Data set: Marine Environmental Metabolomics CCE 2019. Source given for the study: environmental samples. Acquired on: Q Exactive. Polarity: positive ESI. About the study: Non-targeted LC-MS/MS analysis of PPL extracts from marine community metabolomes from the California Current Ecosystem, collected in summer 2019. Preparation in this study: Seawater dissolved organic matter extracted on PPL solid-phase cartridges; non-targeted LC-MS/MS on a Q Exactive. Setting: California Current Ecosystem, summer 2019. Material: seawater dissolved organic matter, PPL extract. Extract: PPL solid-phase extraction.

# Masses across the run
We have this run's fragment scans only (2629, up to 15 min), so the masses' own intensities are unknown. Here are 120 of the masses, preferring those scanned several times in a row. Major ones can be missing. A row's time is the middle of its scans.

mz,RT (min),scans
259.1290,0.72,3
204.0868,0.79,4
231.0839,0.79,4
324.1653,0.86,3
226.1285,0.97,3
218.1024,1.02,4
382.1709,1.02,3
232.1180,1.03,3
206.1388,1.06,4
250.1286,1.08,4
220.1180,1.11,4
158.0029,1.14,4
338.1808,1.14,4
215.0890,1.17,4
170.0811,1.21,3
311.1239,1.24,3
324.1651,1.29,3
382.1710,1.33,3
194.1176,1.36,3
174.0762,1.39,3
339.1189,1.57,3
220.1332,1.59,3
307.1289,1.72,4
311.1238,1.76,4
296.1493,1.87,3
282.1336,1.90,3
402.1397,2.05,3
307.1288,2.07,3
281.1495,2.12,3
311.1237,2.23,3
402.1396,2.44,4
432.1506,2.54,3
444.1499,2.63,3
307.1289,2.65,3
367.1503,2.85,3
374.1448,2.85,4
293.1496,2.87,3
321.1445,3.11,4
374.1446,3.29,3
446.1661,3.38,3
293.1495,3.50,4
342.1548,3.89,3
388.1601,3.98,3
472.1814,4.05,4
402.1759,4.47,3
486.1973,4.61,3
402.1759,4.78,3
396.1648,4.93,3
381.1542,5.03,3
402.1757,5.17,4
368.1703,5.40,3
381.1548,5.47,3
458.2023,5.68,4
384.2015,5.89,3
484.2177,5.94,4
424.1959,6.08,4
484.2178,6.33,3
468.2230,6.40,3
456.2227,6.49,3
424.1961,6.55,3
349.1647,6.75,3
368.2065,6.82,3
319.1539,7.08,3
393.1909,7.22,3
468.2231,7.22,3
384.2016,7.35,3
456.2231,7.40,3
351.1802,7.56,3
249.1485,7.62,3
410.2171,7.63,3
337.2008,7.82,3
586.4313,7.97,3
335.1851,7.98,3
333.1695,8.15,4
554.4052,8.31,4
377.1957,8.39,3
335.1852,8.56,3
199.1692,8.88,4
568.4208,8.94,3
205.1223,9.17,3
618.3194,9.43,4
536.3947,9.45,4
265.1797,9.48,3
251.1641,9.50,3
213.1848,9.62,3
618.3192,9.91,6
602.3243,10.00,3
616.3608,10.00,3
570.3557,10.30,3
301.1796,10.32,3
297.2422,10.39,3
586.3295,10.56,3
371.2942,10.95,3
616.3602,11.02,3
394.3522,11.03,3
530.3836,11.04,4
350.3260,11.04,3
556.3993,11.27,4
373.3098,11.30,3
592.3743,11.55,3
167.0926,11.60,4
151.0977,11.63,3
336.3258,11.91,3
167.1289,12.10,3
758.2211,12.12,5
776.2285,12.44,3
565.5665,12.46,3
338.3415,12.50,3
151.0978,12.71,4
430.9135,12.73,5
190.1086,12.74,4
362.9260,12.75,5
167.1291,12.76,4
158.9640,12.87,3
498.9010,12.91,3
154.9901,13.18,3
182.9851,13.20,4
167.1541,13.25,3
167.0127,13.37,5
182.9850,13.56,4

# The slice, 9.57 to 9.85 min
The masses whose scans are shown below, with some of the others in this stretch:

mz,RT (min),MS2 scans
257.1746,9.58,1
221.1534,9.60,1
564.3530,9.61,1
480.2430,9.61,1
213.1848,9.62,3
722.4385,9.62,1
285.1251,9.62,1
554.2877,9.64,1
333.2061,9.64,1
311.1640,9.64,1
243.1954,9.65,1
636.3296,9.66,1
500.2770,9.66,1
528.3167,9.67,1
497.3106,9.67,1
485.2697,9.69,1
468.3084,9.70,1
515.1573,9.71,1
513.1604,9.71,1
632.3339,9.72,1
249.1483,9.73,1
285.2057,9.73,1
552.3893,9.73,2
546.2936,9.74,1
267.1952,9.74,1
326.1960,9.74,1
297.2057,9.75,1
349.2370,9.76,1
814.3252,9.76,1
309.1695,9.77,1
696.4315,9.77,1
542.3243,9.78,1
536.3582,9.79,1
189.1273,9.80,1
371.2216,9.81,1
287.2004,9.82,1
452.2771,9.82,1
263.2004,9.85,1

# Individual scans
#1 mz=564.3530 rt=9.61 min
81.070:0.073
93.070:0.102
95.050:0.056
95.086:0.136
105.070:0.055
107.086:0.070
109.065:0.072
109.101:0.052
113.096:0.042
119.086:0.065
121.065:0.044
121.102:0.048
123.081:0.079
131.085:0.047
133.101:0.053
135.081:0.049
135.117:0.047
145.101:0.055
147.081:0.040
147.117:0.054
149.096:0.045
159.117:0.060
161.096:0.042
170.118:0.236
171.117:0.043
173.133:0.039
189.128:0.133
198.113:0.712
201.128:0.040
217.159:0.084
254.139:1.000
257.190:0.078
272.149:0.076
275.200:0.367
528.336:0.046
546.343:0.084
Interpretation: Best ion formula, uncertain: C31H50NO8+.
Peak assignments: 81.070 C6H9+; 93.070 C7H9+; 95.050 C6H7O+; 95.086 C7H11+; 105.070 C8H9+; 107.086 C8H11+; 109.065 C7H9O+; 109.101 C8H13+; 113.096 C7H13O+; 119.086 C9H11+; 121.065 C8H9O+; 123.081 C8H11O+; 131.085 C10H11+; 135.081 C9H11O+; 135.117 C10H15+; 147.117 C11H15+; 149.096 C10H13O+; 159.117 C12H15+; 161.096 C11H13O+; 170.118 C9H16NO2+; 171.117 C13H15+; 189.128 C13H17O+; 198.113 C10H16NO3+; 201.128 C14H17O+; 217.159 C15H21O+; 254.139 C13H20NO4+; 257.190 C18H25O+; 272.149 C13H22NO5+; 546.343 C31H48NO7+ (loss of H2O)

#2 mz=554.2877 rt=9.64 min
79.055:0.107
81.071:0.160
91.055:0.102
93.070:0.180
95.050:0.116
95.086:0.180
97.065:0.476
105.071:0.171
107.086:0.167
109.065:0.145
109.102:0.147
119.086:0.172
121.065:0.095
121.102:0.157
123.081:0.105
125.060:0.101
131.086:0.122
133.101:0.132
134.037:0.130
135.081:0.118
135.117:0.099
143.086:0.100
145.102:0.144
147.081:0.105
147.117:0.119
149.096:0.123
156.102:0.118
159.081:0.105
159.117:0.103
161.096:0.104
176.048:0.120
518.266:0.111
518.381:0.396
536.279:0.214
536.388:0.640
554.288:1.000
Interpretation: Precursor loses H2O to 536.279. Fragments with one fitting formula: 159.117 C12H15+, 156.102 C8H14NO2+, 149.096 C10H13O+, 147.117 C11H15+, 143.086 C11H11+, 135.117 C10H15+, 135.081 C9H11O+, 131.086 C10H11+, 125.060 C7H9O2+, 123.081 C8H11O+, 121.065 C8H9O+, 119.086 C9H11+, 109.102 C8H13+, 109.065 C7H9O+, 107.086 C8H11+, 105.071 C8H9+, 97.065 C6H9O+, 95.086 C7H11+, 95.050 C6H7O+, 93.070 C7H9+, 91.055 C7H7+, 81.071 C6H9+, 79.055 C6H7+. Possible markers: 91.055 (benzyl or tropylium). No confident formula. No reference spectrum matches.

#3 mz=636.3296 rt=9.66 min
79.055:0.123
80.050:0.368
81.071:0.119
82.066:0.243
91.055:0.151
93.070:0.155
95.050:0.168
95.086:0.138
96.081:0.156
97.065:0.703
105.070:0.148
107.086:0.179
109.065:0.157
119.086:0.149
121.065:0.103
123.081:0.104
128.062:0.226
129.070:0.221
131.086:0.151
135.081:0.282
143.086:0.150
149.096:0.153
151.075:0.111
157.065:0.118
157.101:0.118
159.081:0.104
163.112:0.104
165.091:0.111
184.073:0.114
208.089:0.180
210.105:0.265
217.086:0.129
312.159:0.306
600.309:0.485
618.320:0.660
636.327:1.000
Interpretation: Ranked ion formulas (unconfirmed): C33H51NO9P+, score 0.86. The first would be C33H50NO9P as [M+H]+. If C33H51NO9P+: peaks explained: 618.320 C33H49NO8P+, 600.309 C33H47NO7P+, 312.159 C19H22NO3+, 217.086 C13H13O3+, 184.073 C5H15NO4P+, 165.091 C10H13O2+, 163.112 C11H15O+, 159.081 C11H11O+, 157.065 C11H9O+, 151.075 C9H11O2+, 149.096 C10H13O+, 143.086 C11H11+, 135.081 C9H11O+, 131.086 C10H11+, 129.070 C10H9+, 123.081 C8H11O+, 121.065 C8H9O+, 119.086 C9H11+, 109.065 C7H9O+, 107.086 C8H11+, 105.070 C8H9+, 97.065 C6H9O+, 96.081 C6H10N+, 95.086 C7H11+, 95.050 C6H7O+, 93.070 C7H9+, 91.055 C7H7+, 82.066 C5H8N+, 81.071 C6H9+, 80.050 C5H6N+, 79.055 C6H7+. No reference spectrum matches.

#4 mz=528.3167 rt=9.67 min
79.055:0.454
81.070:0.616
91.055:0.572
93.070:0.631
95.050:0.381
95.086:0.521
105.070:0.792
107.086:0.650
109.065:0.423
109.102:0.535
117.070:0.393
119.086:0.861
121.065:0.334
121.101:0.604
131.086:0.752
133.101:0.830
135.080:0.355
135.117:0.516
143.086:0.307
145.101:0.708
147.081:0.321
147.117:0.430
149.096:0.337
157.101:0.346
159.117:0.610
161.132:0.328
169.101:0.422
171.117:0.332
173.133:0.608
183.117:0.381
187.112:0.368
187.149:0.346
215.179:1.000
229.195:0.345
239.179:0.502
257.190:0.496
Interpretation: Best ion formula, uncertain: C27H46NO9+.
Peak assignments: 79.055 C6H7+; 81.070 C6H9+; 91.055 C7H7+; 93.070 C7H9+; 95.050 C6H7O+; 95.086 C7H11+; 105.070 C8H9+; 107.086 C8H11+; 109.065 C7H9O+; 109.102 C8H13+; 117.070 C9H9+; 119.086 C9H11+; 121.065 C8H9O+; 131.086 C10H11+; 135.080 C9H11O+; 135.117 C10H15+; 143.086 C11H11+; 147.081 C10H11O+; 147.117 C11H15+; 149.096 C10H13O+; 159.117 C12H15+; 161.132 C12H17+; 169.101 C13H13+; 171.117 C13H15+; 173.133 C13H17+; 183.117 C14H15+; 187.112 C13H15O+; 187.149 C14H19+; 215.179 C16H23+; 229.195 C17H25+; 257.190 C18H25O+

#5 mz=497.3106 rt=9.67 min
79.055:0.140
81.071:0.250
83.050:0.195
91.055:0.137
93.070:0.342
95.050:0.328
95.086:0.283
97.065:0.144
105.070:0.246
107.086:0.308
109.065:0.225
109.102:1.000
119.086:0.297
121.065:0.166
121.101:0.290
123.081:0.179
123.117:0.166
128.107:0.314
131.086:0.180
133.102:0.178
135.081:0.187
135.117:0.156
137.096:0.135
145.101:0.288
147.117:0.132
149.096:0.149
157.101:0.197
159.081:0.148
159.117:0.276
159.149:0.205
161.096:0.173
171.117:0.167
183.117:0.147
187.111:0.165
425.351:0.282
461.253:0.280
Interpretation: Fragments with one fitting formula: 171.117 C13H15+, 159.149 C8H19N2O+, 147.117 C11H15+, 137.096 C9H13O+, 135.117 C10H15+, 135.081 C9H11O+, 131.086 C10H11+, 128.107 C7H14NO+, 123.117 C9H15+, 123.081 C8H11O+, 121.065 C8H9O+, 119.086 C9H11+, 109.102 C8H13+, 109.065 C7H9O+, 107.086 C8H11+, 105.070 C8H9+, 97.065 C6H9O+, 95.086 C7H11+, 95.050 C6H7O+, 93.070 C7H9+, 91.055 C7H7+, 83.050 C5H7O+, 81.071 C6H9+, 79.055 C6H7+. No confident formula. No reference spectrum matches.

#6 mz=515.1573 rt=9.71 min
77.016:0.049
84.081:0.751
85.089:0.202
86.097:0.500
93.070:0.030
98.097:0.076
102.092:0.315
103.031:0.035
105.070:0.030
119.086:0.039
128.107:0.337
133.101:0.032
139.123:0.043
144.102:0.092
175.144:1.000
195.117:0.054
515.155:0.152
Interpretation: Fragments with one fitting formula: 128.107 C7H14NO+, 102.092 C5H12NO+, 98.097 C6H12N+, 86.097 C5H12N+, 84.081 C5H10N+. Possible markers: 86.097 (leucine or isoleucine immonium), 84.081 (lysine or pipecolate immonium). No confident formula. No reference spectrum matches.

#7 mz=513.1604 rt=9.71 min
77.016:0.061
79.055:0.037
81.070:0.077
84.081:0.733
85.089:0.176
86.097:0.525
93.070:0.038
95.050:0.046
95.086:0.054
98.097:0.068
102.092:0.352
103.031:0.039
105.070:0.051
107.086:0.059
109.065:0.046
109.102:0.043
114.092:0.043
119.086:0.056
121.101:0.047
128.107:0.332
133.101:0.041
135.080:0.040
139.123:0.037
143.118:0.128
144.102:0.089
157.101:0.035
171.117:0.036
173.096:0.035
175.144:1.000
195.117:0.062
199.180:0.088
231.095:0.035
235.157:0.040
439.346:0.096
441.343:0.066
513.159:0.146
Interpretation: Fragments with one fitting formula: 128.107 C7H14NO+, 119.086 C9H11+, 107.086 C8H11+, 105.070 C8H9+, 102.092 C5H12NO+, 98.097 C6H12N+, 95.086 C7H11+, 86.097 C5H12N+, 84.081 C5H10N+, 81.070 C6H9+. Possible markers: 86.097 (leucine or isoleucine immonium), 84.081 (lysine or pipecolate immonium). No confident formula. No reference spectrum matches.

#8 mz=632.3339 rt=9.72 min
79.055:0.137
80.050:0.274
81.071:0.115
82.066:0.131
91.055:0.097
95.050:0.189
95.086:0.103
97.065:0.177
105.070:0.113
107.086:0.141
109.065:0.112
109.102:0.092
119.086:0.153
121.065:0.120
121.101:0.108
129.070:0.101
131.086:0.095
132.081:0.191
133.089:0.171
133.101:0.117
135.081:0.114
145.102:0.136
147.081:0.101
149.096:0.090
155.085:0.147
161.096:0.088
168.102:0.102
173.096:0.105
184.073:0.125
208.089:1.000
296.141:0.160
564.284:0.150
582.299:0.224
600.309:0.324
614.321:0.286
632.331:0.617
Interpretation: Precursor loses CH4O to 600.309. Fragments with one fitting formula: 149.096 C10H13O+, 147.081 C10H11O+, 135.081 C9H11O+, 132.081 C9H10N+, 131.086 C10H11+, 129.070 C10H9+, 121.065 C8H9O+, 119.086 C9H11+, 109.102 C8H13+, 109.065 C7H9O+, 107.086 C8H11+, 105.070 C8H9+, 97.065 C6H9O+, 95.086 C7H11+, 95.050 C6H7O+, 91.055 C7H7+, 82.066 C5H8N+, 81.071 C6H9+, 80.050 C5H6N+, 79.055 C6H7+. Ranked ion formulas (unconfirmed): C36H46N3O7+, score 0.27. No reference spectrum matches.

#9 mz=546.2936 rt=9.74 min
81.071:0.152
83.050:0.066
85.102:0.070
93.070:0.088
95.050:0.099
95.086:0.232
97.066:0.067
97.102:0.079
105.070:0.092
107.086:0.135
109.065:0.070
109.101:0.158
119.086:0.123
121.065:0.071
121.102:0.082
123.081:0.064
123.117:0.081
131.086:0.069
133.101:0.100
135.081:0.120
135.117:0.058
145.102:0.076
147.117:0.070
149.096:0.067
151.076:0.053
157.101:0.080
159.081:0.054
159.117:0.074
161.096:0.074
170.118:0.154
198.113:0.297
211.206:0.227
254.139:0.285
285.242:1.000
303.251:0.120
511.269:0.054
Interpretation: Best ion formula, uncertain: C23H48NO11S+.
Peak assignments: 81.071 C6H9+; 83.050 C5H7O+; 85.102 C6H13+; 93.070 C7H9+; 95.050 C6H7O+; 95.086 C7H11+; 97.066 C6H9O+; 97.102 C7H13+; 105.070 C8H9+; 107.086 C8H11+; 109.065 C7H9O+; 109.101 C8H13+; 119.086 C9H11+; 121.065 C8H9O+; 123.081 C8H11O+; 123.117 C9H15+; 131.086 C10H11+; 135.081 C9H11O+; 135.117 C10H15+; 147.117 C11H15+; 149.096 C10H13O+; 151.076 C9H11O2+; 159.081 C11H11O+; 159.117 C12H15+; 161.096 C11H13O+; 170.118 C9H16NO2+; 198.113 C10H16NO3+; 211.206 C14H27O+; 254.139 C13H20NO4+; 285.242 C17H33O3+

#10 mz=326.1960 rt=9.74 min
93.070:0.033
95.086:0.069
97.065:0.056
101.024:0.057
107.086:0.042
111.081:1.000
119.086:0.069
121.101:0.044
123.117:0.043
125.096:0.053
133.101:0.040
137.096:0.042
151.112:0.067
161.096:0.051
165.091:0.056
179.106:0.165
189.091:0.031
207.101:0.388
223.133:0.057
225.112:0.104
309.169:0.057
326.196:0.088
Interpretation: C17H28NO5+; most likely C17H24O5 as [M+NH4]+. No structure assigned.
Peak assignments: 95.086 C7H11+; 97.065 C6H9O+; 101.024 C4H5O3+; 107.086 C8H11+; 111.081 C7H11O+; 119.086 C9H11+; 123.117 C9H15+; 125.096 C8H13O+; 137.096 C9H13O+ (loss of C8H15NO4); 151.112 C10H15O+ (loss of C7H13NO4); 161.096 C11H13O+ (loss of C6H15NO4); 165.091 C10H13O2+ (loss of C7H15NO3); 179.106 C11H15O2+ (loss of C6H13NO3); 207.101 C12H15O3+ (loss of C5H13NO2); 326.196 precursor

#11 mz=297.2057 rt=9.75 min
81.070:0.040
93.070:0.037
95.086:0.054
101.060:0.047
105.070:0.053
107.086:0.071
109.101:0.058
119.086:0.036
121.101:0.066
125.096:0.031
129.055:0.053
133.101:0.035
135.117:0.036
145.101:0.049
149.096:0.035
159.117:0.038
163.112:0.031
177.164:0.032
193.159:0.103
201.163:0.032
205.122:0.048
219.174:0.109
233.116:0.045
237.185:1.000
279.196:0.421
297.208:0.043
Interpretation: C17H29O4+; most likely C17H28O4 as [M+H]+. No structure assigned.
Peak assignments: 81.070 C6H9+; 95.086 C7H11+; 101.060 C5H9O2+ (loss of C12H20O2); 105.070 C8H9+ (loss of C9H20O4); 107.086 C8H11+ (loss of C9H18O4); 109.101 C8H13+ (loss of C9H16O4); 129.055 C6H9O3+ (loss of C11H20O); 193.159 C13H21O+ (loss of C4H8O3); 219.174 C15H23O+ (loss of C2H6O3); 237.185 C15H25O2+ (loss of C2H4O2); 279.196 C17H27O3+ (loss of H2O); 297.208 precursor

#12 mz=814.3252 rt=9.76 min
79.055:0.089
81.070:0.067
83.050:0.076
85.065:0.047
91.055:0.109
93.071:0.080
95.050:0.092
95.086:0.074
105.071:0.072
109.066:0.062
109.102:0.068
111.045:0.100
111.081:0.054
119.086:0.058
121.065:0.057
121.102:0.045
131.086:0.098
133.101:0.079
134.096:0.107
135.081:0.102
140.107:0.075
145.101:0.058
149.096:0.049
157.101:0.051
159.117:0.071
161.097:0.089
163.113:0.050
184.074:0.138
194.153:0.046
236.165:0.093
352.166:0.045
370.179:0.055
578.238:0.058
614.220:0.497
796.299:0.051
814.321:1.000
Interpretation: Fragments with one fitting formula: 159.117 C12H15+, 149.096 C10H13O+, 140.107 C8H14NO+, 135.081 C9H11O+, 134.096 C9H12N+, 131.086 C10H11+, 121.065 C8H9O+, 119.086 C9H11+, 111.081 C7H11O+, 111.045 C6H7O2+, 109.102 C8H13+, 109.066 C7H9O+, 105.071 C8H9+, 95.086 C7H11+, 95.050 C6H7O+, 93.071 C7H9+, 91.055 C7H7+, 85.065 C5H9O+, 83.050 C5H7O+, 81.070 C6H9+. Possible markers: 91.055 (benzyl or tropylium). No confident formula. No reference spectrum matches.

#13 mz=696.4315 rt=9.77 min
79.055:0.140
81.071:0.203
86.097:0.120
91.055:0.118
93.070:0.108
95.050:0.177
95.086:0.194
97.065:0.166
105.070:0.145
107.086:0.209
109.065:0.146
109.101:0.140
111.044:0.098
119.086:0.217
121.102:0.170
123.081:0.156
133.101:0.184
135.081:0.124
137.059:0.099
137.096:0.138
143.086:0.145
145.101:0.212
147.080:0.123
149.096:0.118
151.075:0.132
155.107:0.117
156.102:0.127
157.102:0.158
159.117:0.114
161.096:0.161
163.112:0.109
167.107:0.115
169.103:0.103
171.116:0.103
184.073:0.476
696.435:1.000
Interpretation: Ranked ion formulas (unconfirmed): C37H62NO11+, score 0.74. If C37H62NO11+: assigned ions: 169.103 C13H13+, 167.107 C10H15O2+, 163.112 C11H15O+, 161.096 C11H13O+, 159.117 C12H15+, 156.102 C8H14NO2+, 155.107 C9H15O2+, 151.075 C9H11O2+, 149.096 C10H13O+, 147.080 C10H11O+, 143.086 C11H11+, 137.096 C9H13O+, 137.059 C8H9O2+, 135.081 C9H11O+, 123.081 C8H11O+, 119.086 C9H11+, 111.044 C6H7O2+, 109.101 C8H13+, 109.065 C7H9O+, 107.086 C8H11+, 105.070 C8H9+, 97.065 C6H9O+, 95.086 C7H11+, 95.050 C6H7O+, 93.070 C7H9+, 91.055 C7H7+, 81.071 C6H9+, 79.055 C6H7+. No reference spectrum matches.

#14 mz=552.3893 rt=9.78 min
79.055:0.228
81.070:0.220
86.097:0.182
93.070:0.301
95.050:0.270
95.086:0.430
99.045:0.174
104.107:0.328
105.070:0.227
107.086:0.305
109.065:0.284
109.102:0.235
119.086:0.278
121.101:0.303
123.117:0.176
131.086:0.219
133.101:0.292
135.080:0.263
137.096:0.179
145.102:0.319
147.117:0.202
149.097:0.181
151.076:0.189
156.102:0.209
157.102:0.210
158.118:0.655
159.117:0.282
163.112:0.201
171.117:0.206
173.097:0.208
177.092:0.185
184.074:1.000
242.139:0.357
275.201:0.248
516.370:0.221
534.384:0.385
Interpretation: Precursor loses 2 H2O to 516.370. Fragments with one fitting formula: 171.117 C13H15+, 163.112 C11H15O+, 158.118 C8H16NO2+, 156.102 C8H14NO2+, 149.097 C10H13O+, 147.117 C11H15+, 137.096 C9H13O+, 131.086 C10H11+, 123.117 C9H15+, 119.086 C9H11+, 109.102 C8H13+, 109.065 C7H9O+, 107.086 C8H11+, 105.070 C8H9+, 104.107 C5H14NO+, 99.045 C5H7O2+, 95.086 C7H11+, 95.050 C6H7O+, 93.070 C7H9+, 86.097 C5H12N+, 81.070 C6H9+, 79.055 C6H7+. Possible markers: 104.107 (choline). No confident formula. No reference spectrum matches.

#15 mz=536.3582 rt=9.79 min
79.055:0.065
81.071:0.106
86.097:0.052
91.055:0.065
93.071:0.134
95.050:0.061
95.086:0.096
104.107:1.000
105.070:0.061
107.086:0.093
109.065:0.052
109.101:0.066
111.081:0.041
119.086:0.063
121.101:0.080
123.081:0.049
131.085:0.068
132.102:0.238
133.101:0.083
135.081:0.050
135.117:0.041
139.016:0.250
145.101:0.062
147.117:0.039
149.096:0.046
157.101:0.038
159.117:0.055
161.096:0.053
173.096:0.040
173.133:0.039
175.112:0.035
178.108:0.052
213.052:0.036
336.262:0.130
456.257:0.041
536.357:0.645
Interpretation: Likely LDGCC 20:5, CCC=CCC=CCC=CCC=CCC=CCCCC(=O)OCC(O)COC(OCC[N+](C)(C)C)C(=O)[O-] or a close isomer (C30H49NO7, [M+H]+).
Peak assignments: 79.055 C6H7+; 81.071 C6H9+; 86.097 C5H12N+; 91.055 C7H7+; 93.071 C7H9+; 95.050 C6H7O+; 95.086 C7H11+; 104.107 C5H14NO+; 105.070 C8H9+; 107.086 C8H11+; 109.065 C7H9O+; 109.101 C8H13+; 111.081 C7H11O+; 119.086 C9H11+; 123.081 C8H11O+; 131.085 C10H11+; 132.102 C6H14NO2+; 135.081 C9H11O+; 135.117 C10H15+; 149.096 C10H13O+; 159.117 C12H15+; 161.096 C11H13O+; 178.108 C7H16NO4+; 536.357 precursor

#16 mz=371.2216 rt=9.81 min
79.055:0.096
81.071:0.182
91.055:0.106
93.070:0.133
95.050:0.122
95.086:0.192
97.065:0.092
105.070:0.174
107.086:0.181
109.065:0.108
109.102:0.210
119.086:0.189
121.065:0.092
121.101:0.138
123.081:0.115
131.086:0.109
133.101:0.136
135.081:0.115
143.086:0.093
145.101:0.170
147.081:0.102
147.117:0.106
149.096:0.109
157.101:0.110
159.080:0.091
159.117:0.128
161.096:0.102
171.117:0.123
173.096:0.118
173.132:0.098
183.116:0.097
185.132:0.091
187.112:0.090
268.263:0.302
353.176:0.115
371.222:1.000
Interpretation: Ion formula C23H31O4+; adduct and structure open.
Peak assignments: 79.055 C6H7+; 81.071 C6H9+; 91.055 C7H7+; 93.070 C7H9+; 95.050 C6H7O+; 95.086 C7H11+; 97.065 C6H9O+; 105.070 C8H9+; 107.086 C8H11+; 109.065 C7H9O+; 109.102 C8H13+; 119.086 C9H11+; 121.065 C8H9O+; 123.081 C8H11O+; 131.086 C10H11+; 135.081 C9H11O+; 143.086 C11H11+; 147.081 C10H11O+; 147.117 C11H15+; 149.096 C10H13O+; 159.080 C11H11O+; 159.117 C12H15+; 161.096 C11H13O+; 171.117 C13H15+; 173.096 C12H13O+ (loss of C11H18O3); 173.132 C13H17+ (loss of C10H14O4); 185.132 C14H17+ (loss of C9H14O4); 187.112 C13H15O+ (loss of C10H16O3); 371.222 precursor

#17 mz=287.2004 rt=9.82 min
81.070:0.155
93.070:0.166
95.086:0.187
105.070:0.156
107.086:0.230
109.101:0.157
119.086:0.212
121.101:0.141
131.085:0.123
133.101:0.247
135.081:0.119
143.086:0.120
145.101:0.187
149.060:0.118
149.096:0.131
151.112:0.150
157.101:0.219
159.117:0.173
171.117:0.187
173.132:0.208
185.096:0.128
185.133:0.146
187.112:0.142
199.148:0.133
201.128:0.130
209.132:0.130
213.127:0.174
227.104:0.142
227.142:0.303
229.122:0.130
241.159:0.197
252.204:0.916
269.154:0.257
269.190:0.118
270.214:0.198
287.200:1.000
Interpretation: Ion formula C19H27O2+; adduct and structure open.
Peak assignments: 81.070 C6H9+; 93.070 C7H9+ (loss of C12H18O2); 95.086 C7H11+ (loss of C12H16O2); 105.070 C8H9+ (loss of C11H18O2); 107.086 C8H11+ (loss of C11H16O2); 109.101 C8H13+ (loss of C11H14O2); 119.086 C9H11+ (loss of C10H16O2); 131.085 C10H11+ (loss of C9H16O2); 135.081 C9H11O+ (loss of C10H16O); 143.086 C11H11+ (loss of C8H16O2); 149.060 C9H9O2+ (loss of C10H18); 149.096 C10H13O+ (loss of C9H14O); 151.112 C10H15O+ (loss of C9H12O); 159.117 C12H15+ (loss of C7H12O2); 171.117 C13H15+ (loss of C6H12O2); 173.132 C13H17+ (loss of C6H10O2); 185.096 C13H13O+ (loss of C6H14O); 185.133 C14H17+ (loss of C5H10O2); 187.112 C13H15O+ (loss of C6H12O); 199.148 C15H19+ (loss of C4H8O2); 201.128 C14H17O+ (loss of C5H10O); 209.132 C16H17+; 213.127 C15H17O+ (loss of C4H10O); 241.159 C17H21O+ (loss of C2H6O); 287.200 precursor

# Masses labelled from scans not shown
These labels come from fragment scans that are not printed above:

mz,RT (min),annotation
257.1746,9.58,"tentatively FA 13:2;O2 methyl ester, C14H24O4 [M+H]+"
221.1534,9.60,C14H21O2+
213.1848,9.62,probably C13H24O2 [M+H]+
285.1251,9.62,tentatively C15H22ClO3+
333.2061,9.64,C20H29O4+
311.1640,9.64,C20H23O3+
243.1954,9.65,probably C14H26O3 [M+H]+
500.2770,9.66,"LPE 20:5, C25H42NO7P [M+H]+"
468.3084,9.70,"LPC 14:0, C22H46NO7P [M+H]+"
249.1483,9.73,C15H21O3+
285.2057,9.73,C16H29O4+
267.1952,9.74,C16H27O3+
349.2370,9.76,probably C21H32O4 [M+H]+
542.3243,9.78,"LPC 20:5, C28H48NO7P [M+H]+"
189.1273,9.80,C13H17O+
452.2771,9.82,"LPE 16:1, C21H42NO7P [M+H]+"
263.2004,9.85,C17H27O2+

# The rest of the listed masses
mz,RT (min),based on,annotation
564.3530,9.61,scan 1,tentatively C31H50NO8+
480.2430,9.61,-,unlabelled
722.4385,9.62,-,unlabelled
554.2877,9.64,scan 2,unlabelled
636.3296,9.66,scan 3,unlabelled
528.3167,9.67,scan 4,tentatively C27H46NO9+
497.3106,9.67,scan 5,unlabelled
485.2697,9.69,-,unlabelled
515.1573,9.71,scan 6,unlabelled
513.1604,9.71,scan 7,unlabelled
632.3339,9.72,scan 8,unlabelled
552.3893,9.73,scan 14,unlabelled
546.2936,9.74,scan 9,tentatively C23H48NO11S+
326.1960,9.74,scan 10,probably C17H24O5 [M+NH4]+
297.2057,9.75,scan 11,probably C17H28O4 [M+H]+
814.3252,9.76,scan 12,unlabelled
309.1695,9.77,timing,probably [M+H]+ of the molecule that gives 326.1960 (C17H24O5)
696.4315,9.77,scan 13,unlabelled
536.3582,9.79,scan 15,"likely LDGCC 20:5 or an isomer, C30H49NO7 [M+H]+"
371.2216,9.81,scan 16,C23H31O4+
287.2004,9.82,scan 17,C19H27O2+

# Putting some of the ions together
- At 9.74 min, 2 masses probably come from one molecule, C17H24O5: 326.1960 [M+NH4]+ and 309.1695 [M+H]+.